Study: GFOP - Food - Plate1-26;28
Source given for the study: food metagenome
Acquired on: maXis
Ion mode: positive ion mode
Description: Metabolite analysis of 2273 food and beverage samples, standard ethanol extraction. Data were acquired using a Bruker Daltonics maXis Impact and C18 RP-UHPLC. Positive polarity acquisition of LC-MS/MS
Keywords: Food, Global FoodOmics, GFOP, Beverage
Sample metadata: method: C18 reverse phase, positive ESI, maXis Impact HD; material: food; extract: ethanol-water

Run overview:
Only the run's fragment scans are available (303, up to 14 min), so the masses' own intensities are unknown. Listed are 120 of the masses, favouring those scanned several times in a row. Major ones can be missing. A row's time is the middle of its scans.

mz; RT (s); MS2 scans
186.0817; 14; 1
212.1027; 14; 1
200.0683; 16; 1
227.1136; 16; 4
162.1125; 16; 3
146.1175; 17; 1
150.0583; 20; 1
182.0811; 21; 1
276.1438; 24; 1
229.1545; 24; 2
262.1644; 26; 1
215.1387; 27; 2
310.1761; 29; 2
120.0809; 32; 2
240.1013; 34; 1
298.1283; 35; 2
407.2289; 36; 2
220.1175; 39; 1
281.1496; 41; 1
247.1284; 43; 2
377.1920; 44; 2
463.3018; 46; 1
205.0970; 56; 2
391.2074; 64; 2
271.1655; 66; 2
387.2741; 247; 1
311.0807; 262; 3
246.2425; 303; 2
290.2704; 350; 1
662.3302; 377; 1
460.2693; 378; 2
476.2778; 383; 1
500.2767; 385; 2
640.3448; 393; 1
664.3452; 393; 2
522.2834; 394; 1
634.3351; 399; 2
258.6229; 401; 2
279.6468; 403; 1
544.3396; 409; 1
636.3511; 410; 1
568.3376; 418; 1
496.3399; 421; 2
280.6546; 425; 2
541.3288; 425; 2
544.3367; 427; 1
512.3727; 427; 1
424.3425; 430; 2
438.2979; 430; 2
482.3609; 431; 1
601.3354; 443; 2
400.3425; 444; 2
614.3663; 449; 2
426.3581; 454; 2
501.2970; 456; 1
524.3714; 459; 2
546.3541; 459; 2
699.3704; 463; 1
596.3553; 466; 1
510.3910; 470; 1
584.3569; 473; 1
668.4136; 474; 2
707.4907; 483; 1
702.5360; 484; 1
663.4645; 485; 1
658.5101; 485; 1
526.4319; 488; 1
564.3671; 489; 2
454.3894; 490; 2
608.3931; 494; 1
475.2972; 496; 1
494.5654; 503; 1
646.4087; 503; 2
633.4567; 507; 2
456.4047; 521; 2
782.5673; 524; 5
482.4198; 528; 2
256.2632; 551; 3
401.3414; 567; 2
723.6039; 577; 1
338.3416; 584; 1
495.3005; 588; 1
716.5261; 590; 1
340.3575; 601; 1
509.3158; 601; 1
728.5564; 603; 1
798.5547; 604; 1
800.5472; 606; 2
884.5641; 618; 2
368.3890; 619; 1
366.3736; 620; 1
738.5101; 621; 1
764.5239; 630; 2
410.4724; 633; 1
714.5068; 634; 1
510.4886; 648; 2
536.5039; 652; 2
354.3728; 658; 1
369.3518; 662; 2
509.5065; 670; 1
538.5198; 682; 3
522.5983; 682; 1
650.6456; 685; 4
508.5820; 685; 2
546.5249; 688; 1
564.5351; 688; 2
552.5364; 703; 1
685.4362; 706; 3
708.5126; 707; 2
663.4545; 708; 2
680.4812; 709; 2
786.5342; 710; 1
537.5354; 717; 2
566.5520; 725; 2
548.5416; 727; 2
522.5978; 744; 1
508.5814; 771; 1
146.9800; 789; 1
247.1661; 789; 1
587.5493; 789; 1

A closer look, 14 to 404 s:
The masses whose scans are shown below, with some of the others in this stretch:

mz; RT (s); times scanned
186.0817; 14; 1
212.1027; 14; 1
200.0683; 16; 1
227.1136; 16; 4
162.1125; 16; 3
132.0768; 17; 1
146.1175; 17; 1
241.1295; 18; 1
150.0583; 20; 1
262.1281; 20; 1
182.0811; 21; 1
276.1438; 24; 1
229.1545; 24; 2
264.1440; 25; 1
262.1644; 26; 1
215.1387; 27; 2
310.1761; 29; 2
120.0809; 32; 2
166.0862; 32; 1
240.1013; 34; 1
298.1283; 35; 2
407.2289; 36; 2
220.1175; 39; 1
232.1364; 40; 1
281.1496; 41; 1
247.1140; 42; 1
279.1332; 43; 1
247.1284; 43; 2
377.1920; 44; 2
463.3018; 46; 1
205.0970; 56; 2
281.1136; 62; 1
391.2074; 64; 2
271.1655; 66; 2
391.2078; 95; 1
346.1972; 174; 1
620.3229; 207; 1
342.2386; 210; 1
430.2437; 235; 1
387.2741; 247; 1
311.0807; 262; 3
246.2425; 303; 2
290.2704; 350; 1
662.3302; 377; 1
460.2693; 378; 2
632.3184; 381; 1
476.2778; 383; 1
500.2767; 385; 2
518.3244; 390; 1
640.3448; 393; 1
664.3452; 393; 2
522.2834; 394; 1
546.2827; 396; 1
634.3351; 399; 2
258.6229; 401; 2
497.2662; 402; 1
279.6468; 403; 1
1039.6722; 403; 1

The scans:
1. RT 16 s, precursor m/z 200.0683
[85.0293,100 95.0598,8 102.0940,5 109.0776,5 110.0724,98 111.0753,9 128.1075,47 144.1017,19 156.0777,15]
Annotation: Likely formula C7H15NO3 ([M+K]+, ion C7H15KNO3+). Another ion of the same compound would help confirm this.
Fragment ions:
144.1017 C7H14NO2+ loss of HKO
85.0293 C4H5O2+

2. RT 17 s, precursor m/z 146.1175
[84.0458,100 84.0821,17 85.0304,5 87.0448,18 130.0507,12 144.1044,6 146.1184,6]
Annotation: Ion formula C7H16NO2+; adduct and structure open. A better scan would help confirm this.

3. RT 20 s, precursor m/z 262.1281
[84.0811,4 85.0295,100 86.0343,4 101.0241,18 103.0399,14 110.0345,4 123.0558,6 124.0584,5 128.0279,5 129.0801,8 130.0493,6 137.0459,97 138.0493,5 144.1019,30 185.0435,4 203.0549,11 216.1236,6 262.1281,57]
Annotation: Fragments are those of a acylcarnitine. Mass fits CAR 4:1;O2, C11H19NO6, as [M+H]+.
Fragment ions:
262.1281 C11H20NO6+ (precursor)
216.1236 C10H18NO4+ loss of CH2O2
203.0549 C8H11O6+ loss of C3H9N
144.1019 C7H14NO2+ loss of C4H6O4
130.0493 C5H8NO3+ loss of C6H12O3
103.0399 C4H7O3+ loss of C7H13NO3
101.0241 C4H5O3+ loss of C7H15NO3
85.0295 C4H5O2+ loss of C7H15NO4
84.0811 C5H10N+ loss of C6H10O6

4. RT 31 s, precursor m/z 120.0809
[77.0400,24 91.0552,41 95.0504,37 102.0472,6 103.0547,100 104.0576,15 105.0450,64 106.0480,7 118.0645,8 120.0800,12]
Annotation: Ion formula C8H10N+; adduct and structure open. A better scan would help confirm this.
Fragment ions:
120.0800 C8H10N+ (precursor)
103.0547 C8H7+ loss of NH3
91.0552 C7H7+ loss of CH3N

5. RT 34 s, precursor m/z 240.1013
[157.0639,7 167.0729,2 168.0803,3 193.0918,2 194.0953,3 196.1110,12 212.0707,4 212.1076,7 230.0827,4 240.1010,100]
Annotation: Losses from the precursor: CO to 212.1076, C2H4 to 212.0707, CO2 to 196.1110, CH2O2 to 194.0953. No formula scored well. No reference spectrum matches.

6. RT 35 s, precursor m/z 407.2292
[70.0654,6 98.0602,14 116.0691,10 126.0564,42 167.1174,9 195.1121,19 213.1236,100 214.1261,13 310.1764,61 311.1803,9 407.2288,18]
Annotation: Likely formula C20H30N4O5 ([M+H]+, ion C20H31N4O5+).
Chance of each structure for C20H30N4O5 [M+H]+:
O=C(O)C1CCCN1C(=O)C1CCCN1C(=O)C1CCCN1C(=O)C1CCCN1 (in silico): 22%
O=C(OC(=O)C1CCCN1C(=O)C1CCCN1)C1CCCN1C(=O)C1CCCN1: 4%
none of these: 74%
Fragment ions:
407.2288 C20H31N4O5+ (precursor)
310.1764 C15H24N3O4+ loss of C5H7NO
213.1236 C10H17N2O3+ loss of C10H14N2O2
167.1174 C9H15N2O+
98.0602 C5H8NO+
70.0654 C4H8N+

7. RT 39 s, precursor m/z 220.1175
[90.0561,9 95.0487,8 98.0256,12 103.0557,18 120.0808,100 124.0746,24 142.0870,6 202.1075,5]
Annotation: [M+H]+ of C9H17NO5; a weak lead is pantothenic acid, CC(C)(CO)C(O)C(=O)NCCC(=O)O or something close to it. A better scan would help confirm this.
Chance of each structure for C9H17NO5 [M+H]+:
pantothenic acid, CC(C)(CO)C(O)C(=O)NCCC(=O)O: 35%
none of these: 65%
Fragment ions:
202.1075 C9H16NO4+ loss of H2O
142.0870 C7H12NO2+ loss of C2H6O3
120.0808 C8H10N+
95.0487 C6H7O+
90.0561 C3H8NO2+ loss of C6H10O3

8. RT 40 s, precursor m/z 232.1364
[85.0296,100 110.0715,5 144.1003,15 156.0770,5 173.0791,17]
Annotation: No formula scored well. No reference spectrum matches.

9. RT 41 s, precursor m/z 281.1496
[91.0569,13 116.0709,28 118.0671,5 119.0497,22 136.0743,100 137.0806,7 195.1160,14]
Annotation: Ion formula C14H21N2O4+; adduct and structure open. A better scan would help confirm this.

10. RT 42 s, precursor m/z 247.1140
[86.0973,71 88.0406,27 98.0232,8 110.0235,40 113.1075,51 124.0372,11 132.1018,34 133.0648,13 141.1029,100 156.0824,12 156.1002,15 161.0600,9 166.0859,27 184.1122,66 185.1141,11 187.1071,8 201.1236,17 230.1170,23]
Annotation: No formula scored well. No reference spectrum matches.

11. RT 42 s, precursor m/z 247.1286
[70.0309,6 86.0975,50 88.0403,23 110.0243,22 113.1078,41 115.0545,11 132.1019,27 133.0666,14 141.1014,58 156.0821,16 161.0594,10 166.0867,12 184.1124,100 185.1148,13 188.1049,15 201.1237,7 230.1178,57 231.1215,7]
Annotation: Ion formula C10H19N2O5+; adduct and structure open.

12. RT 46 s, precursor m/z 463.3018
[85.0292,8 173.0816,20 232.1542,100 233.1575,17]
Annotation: Ion formula C22H43N2O8+; adduct and structure open.
Fragment ions:
232.1542 C11H22NO4+
173.0816 C8H13O4+
85.0292 C4H5O2+

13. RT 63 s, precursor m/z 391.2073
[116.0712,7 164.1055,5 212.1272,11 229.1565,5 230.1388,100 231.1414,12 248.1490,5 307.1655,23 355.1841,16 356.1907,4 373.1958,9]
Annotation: Likely formula C17H30N2O8 ([M+H]+, ion C17H31N2O8+). A better scan would help confirm this.
Fragment ions:
307.1655 C16H23N2O4+
248.1490 C11H22NO5+ loss of C6H9NO3
230.1388 C11H20NO4+ loss of C6H11NO4
116.0712 C5H10NO2+

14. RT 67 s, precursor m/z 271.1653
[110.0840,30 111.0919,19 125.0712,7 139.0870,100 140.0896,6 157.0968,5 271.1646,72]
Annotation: Ion formula probably C13H23N2O4+. Another ion of the same compound would help confirm this.
Fragment ions:
271.1646 C13H23N2O4+ (precursor)
157.0968 C7H13N2O2+ loss of C6H10O2
139.0870 C7H11N2O+ loss of C6H12O3
125.0712 C6H9N2O+ loss of C7H14O3
111.0919 C6H11N2+ loss of C7H12O4

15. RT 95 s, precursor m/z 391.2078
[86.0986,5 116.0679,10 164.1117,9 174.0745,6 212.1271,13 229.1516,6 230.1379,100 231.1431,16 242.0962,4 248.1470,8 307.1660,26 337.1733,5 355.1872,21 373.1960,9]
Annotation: Ion formula C17H31N2O8+; adduct and structure open. A better scan would help confirm this.

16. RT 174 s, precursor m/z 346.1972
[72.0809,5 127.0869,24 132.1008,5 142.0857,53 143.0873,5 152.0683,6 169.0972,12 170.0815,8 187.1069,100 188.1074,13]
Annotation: Ion formula C15H28N3O6+; adduct and structure open. A better scan would help confirm this.

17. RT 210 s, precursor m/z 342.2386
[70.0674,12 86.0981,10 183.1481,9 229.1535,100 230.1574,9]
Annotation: Ion formula C17H32N3O4+; adduct and structure open. A better scan would help confirm this.

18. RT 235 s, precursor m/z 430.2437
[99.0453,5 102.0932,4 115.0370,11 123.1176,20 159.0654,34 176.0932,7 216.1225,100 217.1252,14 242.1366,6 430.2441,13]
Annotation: [M+H]+ of C21H35NO8, probably COC(=O)CCC(=O)OCCN1C(C)(C)CC(OC(=O)CCC(=O)OC)CC1(C)C. Likely class: Carboxylic acids and derivatives.
Chance of each structure for C21H35NO8 [M+H]+:
COC(=O)CCC(=O)OCCN1C(C)(C)CC(OC(=O)CCC(=O)OC)CC1(C)C: 78%
none of these: 22%
Fragment ions:
430.2441 C21H36NO8+ (precursor)
216.1225 C10H18NO4+
159.0654 C7H11O4+ from *CCOC(=O)CCC(=O)OC
123.1176 C9H15+

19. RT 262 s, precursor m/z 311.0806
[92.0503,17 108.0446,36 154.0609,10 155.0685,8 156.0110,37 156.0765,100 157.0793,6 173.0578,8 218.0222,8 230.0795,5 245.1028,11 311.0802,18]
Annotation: [M+H]+ of C12H14N4O4S, probably Sulfadimethoxine, COc1cc(NS(=O)(=O)c2ccc(N)cc2)nc(OC)n1. Likely class: Benzene and substituted derivatives.
Chance of each structure for C12H14N4O4S [M+H]+:
Sulfadimethoxine, COc1cc(NS(=O)(=O)c2ccc(N)cc2)nc(OC)n1: 79%
sulphamoprine, COc1cc(OC)nc(NS(=O)(=O)c2ccc(N)cc2)n1: 9%
Sulfadoxine, COc1ncnc(NS(=O)(=O)c2ccc(N)cc2)c1OC: 5%
none of these: 7%
Fragment ions:
311.0802 C12H15N4O4S+ (precursor)
245.1028 C12H13N4O2+ loss of H2O2S
156.0765 C6H10N3O2+ from *Nc1cc(OC)nc(OC)n1
156.0110 C6H6NO2S+ from *S(=O)(=O)c1ccc(N)cc1
154.0609 C6H8N3O2+ from *Nc1cc(OC)nc(OC)n1
108.0446 C6H6NO+
92.0503 C6H6N+ from *c1ccc(N)cc1

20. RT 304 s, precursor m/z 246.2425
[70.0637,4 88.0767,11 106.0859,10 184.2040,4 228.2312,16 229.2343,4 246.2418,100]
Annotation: Ion formula C14H32NO2+; adduct and structure open. A better scan would help confirm this.

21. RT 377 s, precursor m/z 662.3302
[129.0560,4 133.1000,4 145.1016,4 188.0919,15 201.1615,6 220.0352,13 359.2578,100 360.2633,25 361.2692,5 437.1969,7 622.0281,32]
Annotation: Likely formula C31H52NO12P ([M+H]+, ion C31H53NO12P+). Likely class: Glycerophospholipids.
Chance of each structure for C31H52NO12P [M+H]+:
CCC=CCC=CCC=CCC=CCC=CCCCC(=O)OC(CO)COP(=O)(O)OCCNCC1(O)OCC(O)C(O)C1O (in silico): 18%
CCC=CCC=CCC=CCC=CCC=CCCCC(=O)OCC(O)COP(=O)(O)OCCNCC1(O)OCC(O)C(O)C1O (in silico): 5%
none of these: 77%
Fragment ions:
359.2578 C23H35O3+
188.0919 C8H14NO4+
145.1016 C11H13+

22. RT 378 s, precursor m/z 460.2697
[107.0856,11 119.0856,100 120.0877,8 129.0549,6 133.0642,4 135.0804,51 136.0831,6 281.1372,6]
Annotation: Ion formula probably C26H38NO6+. A better scan would help confirm this.
Fragment ions:
135.0804 C9H11O+
133.0642 C9H9O+
129.0549 C6H9O3+
119.0856 C9H11+
107.0856 C8H11+

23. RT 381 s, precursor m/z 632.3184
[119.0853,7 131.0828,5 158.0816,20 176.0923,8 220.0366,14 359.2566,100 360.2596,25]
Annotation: Low-mass fragments fit 158.0816 C7H12NO3+, 119.0853 C9H11+. No formula scored well. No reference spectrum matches.

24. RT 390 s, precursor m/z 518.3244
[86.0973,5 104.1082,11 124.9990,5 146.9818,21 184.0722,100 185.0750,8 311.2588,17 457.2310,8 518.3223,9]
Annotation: Ion formula C26H49NO7P+; adduct and structure open. A better scan would help confirm this.

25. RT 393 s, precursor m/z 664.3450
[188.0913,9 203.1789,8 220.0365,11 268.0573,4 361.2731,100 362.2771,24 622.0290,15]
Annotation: Likely formula C31H54NO12P ([M+H]+, ion C31H55NO12P+). Likely class: Glycerophospholipids.
Chance of each structure for C31H54NO12P [M+H]+:
CCCCCC=CCC=CCC=CCC=CCCCC(=O)OC(CO)COP(=O)(O)OCCNCC1(O)OCC(O)C(O)C1O (in silico): 15%
CCCCCC=CCC=CCC=CCC=CCCCC(=O)OCC(O)COP(=O)(O)OCCNCC1(O)OCC(O)C(O)C1O (in silico): 6%
none of these: 79%
Fragment ions:
361.2731 C23H37O3+
220.0365 C7H11NO5P+
203.1789 C15H23+
188.0913 C8H14NO4+

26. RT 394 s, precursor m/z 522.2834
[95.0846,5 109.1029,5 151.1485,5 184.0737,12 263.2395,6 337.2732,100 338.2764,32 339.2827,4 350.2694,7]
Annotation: A weak lead: LPS 18:2, C24H44NO9P, [M+H]+.
Fragment ions:
350.2694 C21H36NO3+ loss of C3H9O6P
337.2732 C21H37O3+ loss of C3H8NO6P
184.0737 C5H15NO4P+
151.1485 C11H19+

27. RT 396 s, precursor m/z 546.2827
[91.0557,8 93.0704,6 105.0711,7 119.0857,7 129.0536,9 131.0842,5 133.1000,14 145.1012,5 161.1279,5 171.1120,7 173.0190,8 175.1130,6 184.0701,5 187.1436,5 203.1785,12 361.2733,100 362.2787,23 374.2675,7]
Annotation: Ion formula C26H45NO9P+; adduct and structure open. Likely class: Glycerophospholipids. A better scan would help confirm this.
Fragment ions:
361.2733 C23H37O3+ loss of C3H8NO6P
175.1130 C12H15O+
145.1012 C11H13+
119.0857 C9H11+
93.0704 C7H9+

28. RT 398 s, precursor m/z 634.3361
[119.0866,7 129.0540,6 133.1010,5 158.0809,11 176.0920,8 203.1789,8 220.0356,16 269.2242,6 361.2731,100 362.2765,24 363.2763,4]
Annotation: Ion formula probably C30H53NO11P+.
Fragment ions:
361.2731 C23H37O3+
203.1789 C15H23+
176.0920 C7H14NO4+
158.0809 C7H12NO3+
133.1010 C10H13+
129.0540 C6H9O3+
119.0866 C9H11+

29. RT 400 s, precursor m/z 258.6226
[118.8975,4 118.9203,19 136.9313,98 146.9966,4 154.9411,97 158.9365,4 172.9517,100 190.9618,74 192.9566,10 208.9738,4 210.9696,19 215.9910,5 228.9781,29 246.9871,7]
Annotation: Likely inorganic or metal-containing ion.

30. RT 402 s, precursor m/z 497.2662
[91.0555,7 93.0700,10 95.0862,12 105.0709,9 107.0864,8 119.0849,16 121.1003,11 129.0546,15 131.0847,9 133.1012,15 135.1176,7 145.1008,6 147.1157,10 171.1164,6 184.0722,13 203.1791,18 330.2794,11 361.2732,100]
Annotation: Low-mass fragments fit 145.1008 C11H13+, 135.1176 C10H15+, 133.1012 C10H13+, 129.0546 C6H9O3+, 95.0862 C7H11+, 93.0700 C7H9+. No formula scored well. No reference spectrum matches.

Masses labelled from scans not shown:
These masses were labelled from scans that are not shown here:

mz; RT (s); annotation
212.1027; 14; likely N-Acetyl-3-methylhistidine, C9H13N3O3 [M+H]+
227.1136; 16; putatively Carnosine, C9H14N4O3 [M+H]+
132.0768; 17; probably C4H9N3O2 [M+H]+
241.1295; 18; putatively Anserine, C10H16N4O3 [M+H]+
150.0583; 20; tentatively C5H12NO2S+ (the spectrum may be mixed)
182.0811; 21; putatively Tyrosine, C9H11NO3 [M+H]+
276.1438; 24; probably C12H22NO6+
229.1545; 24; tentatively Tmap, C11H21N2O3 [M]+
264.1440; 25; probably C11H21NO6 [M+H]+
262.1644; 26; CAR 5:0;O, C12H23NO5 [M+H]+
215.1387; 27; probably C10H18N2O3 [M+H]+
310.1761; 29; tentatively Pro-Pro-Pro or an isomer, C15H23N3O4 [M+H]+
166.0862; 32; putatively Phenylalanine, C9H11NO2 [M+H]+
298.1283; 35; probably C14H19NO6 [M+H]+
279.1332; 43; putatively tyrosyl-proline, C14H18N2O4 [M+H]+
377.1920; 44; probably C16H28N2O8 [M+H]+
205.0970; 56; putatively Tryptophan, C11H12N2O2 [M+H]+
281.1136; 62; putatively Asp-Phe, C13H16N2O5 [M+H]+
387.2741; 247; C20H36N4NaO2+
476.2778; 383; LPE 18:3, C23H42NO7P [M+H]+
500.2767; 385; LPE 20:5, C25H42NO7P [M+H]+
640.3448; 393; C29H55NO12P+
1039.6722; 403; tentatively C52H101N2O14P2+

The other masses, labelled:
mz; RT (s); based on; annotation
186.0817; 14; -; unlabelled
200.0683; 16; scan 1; probably C7H15NO3 [M+K]+
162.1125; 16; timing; probably [M+H]+ of the molecule that gives 200.0683 (C7H15NO3)
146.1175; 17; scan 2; probably C7H16NO2+
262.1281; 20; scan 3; CAR 4:1;O2, C11H19NO6 [M+H]+
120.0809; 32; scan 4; probably C8H10N+
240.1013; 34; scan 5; unlabelled
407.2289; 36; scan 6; probably C20H30N4O5 [M+H]+
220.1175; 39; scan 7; tentatively pantothenic acid or an isomer, C9H17NO5 [M+H]+
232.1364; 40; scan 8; unlabelled
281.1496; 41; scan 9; probably C14H21N2O4+
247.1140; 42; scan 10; unlabelled
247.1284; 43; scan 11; probably C10H19N2O5+
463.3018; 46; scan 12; C22H43N2O8+
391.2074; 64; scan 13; probably C17H30N2O8 [M+H]+
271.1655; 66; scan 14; tentatively C13H23N2O4+
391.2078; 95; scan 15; probably C17H31N2O8+
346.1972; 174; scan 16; probably C15H28N3O6+
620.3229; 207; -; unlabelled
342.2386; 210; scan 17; probably C17H32N3O4+
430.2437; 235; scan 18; likely COC(=O)CCC(=O)OCCN1C(C)(C)CC(OC(=O)CCC(=O)OC)CC1(C)C, C21H35NO8 [M+H]+, usually a lab contaminant
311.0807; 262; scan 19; likely Sulfadimethoxine, C12H14N4O4S [M+H]+, often an added standard
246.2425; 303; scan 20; probably C14H32NO2+
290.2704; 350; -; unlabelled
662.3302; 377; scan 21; probably C31H52NO12P [M+H]+
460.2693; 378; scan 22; tentatively C26H38NO6+
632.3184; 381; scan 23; unlabelled
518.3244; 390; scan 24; probably C26H49NO7P+
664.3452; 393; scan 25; probably C31H54NO12P [M+H]+
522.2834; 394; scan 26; tentatively LPS 18:2, C24H44NO9P [M+H]+
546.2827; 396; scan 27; probably C26H45NO9P+
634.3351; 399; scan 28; tentatively C30H53NO11P+
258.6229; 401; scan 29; probably an inorganic or metal-containing ion
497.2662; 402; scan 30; unlabelled
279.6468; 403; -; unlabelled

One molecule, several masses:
- At 16 s, 2 masses probably come from one molecule, C7H15NO3: 200.0683 [M+K]+ and 162.1125 [M+H]+.